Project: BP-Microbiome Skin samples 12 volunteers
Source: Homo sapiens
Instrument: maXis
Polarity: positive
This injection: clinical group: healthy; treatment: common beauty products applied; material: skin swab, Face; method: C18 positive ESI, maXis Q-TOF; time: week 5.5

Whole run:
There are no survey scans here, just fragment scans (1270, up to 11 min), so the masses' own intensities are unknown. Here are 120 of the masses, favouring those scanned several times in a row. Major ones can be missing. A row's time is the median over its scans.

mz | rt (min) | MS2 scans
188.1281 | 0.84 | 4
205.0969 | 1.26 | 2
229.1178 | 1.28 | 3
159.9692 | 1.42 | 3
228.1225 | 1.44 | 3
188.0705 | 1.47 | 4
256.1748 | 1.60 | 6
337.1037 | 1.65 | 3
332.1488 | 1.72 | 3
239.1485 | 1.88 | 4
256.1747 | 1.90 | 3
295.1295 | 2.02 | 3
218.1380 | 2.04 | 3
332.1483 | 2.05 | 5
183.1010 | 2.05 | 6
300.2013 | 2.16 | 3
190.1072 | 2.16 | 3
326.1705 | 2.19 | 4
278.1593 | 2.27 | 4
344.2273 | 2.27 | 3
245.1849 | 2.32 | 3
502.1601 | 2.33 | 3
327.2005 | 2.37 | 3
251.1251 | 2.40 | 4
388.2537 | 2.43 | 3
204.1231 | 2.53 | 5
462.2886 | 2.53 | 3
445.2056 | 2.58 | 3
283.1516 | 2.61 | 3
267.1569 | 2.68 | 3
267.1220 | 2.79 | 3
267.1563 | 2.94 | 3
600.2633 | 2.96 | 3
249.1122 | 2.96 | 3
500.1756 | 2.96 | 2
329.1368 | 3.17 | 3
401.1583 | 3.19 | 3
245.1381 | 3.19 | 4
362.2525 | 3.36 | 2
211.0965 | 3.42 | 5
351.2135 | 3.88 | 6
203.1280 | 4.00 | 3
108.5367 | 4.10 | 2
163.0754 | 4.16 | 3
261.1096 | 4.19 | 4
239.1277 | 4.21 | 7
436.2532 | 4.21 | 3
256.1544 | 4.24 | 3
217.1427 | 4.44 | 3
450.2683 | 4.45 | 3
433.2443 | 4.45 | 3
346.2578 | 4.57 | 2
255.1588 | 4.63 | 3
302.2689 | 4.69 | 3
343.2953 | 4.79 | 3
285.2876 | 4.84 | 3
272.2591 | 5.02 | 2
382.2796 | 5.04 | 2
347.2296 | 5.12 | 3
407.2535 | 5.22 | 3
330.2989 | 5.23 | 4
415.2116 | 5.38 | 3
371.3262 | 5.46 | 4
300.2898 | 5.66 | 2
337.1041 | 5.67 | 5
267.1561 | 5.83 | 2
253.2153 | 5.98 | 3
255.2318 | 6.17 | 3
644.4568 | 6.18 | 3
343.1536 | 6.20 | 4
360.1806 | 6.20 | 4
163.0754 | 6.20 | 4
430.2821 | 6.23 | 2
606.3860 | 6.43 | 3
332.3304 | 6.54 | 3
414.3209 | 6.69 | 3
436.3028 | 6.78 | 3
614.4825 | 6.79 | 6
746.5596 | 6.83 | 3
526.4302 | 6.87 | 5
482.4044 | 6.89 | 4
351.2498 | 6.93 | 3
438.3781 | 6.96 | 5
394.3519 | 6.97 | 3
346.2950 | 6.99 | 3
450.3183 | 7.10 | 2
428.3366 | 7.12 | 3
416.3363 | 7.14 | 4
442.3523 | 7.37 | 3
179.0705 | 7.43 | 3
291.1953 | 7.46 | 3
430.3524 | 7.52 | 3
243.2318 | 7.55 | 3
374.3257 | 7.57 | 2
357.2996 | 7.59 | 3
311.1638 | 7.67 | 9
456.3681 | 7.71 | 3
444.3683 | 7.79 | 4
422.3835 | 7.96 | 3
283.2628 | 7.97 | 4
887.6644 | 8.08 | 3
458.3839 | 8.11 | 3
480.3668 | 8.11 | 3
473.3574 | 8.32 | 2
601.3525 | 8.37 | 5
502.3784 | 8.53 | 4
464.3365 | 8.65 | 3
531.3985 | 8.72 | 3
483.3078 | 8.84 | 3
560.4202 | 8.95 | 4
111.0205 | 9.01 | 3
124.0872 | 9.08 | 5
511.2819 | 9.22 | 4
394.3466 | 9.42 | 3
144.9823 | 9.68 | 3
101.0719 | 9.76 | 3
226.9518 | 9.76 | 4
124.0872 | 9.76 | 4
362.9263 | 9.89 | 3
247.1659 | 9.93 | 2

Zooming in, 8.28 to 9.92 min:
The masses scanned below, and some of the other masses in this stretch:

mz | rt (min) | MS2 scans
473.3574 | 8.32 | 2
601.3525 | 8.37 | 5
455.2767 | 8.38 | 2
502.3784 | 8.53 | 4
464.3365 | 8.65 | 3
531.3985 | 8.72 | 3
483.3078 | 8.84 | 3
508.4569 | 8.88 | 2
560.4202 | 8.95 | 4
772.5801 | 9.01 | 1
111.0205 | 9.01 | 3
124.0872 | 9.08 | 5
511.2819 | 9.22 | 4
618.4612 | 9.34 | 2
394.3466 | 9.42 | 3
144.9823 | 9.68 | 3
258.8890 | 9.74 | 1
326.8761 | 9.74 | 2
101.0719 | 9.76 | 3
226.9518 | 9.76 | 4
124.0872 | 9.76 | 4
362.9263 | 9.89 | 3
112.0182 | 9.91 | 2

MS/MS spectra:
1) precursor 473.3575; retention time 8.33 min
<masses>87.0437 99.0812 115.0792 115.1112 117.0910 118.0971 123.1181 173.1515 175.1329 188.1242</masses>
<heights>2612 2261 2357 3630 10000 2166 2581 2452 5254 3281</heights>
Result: Small ions: 123.1181 C9H15+, 87.0437 C4H7O2+.

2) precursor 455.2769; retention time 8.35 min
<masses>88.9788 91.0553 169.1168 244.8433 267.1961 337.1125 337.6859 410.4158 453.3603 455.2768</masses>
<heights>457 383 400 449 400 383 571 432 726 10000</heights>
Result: Best ion formula, uncertain: C26H40NaO5+. This ion alone may not settle the call.

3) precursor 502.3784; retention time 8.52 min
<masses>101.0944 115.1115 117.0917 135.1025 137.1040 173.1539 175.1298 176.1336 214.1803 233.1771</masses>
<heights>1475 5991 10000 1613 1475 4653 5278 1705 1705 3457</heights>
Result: No confident match or formula.

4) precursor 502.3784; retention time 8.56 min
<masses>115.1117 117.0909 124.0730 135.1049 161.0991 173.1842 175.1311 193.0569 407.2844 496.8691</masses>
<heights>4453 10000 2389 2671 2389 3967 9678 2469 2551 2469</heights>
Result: Not annotated.

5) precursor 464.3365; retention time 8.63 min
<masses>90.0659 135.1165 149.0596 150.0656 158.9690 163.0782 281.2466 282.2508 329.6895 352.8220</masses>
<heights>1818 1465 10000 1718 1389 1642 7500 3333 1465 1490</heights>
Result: Best ion formula, uncertain: C27H46NO5+.

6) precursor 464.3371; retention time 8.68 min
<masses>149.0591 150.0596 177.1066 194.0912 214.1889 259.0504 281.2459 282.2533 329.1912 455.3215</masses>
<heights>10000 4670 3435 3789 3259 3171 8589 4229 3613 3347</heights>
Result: Best ion formula, uncertain: C27H46NO5+. Some main peaks are unassigned, so the spectrum may be mixed.

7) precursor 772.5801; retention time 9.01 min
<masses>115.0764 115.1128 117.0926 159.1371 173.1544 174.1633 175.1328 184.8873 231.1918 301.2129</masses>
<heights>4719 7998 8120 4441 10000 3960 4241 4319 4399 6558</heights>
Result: Small ions: 115.1128 C7H15O+, 115.0764 C6H11O2+.

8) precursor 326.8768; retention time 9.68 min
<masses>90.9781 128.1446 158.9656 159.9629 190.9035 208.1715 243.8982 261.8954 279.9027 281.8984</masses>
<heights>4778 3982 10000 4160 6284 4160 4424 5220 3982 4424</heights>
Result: Likely inorganic or metal-containing ion. A better scan would help confirm this. (p = 0.78)

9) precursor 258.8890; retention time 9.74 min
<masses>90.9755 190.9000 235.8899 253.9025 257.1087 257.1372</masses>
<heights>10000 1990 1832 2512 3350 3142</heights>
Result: Likely inorganic or metal-containing ion. (p = 0.80)

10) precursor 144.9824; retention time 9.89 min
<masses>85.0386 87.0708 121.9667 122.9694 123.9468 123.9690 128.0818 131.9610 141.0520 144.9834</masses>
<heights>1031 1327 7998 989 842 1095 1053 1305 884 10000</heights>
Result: Best ion formula, uncertain: C5H2N2NaS+. A better scan would help confirm this. Some main peaks are unassigned, so the spectrum may be mixed.

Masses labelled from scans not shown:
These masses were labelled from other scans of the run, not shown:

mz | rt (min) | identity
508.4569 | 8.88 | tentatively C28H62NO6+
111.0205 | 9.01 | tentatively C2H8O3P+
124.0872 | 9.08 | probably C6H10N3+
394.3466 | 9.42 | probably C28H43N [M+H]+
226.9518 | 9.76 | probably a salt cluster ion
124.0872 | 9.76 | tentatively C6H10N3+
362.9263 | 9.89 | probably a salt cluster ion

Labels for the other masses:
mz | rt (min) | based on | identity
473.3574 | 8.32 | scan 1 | unknown
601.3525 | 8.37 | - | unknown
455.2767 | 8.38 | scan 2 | tentatively C26H40NaO5+
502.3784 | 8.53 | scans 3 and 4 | unknown
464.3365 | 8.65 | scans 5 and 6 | tentatively C27H46NO5+
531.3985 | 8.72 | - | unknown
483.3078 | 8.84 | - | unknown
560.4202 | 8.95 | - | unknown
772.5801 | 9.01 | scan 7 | unknown
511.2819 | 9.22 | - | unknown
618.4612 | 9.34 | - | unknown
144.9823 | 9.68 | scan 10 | tentatively C5H2N2NaS+ (the spectrum may be mixed)
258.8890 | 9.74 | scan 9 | probably an inorganic or metal-containing ion
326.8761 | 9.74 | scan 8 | probably an inorganic or metal-containing ion
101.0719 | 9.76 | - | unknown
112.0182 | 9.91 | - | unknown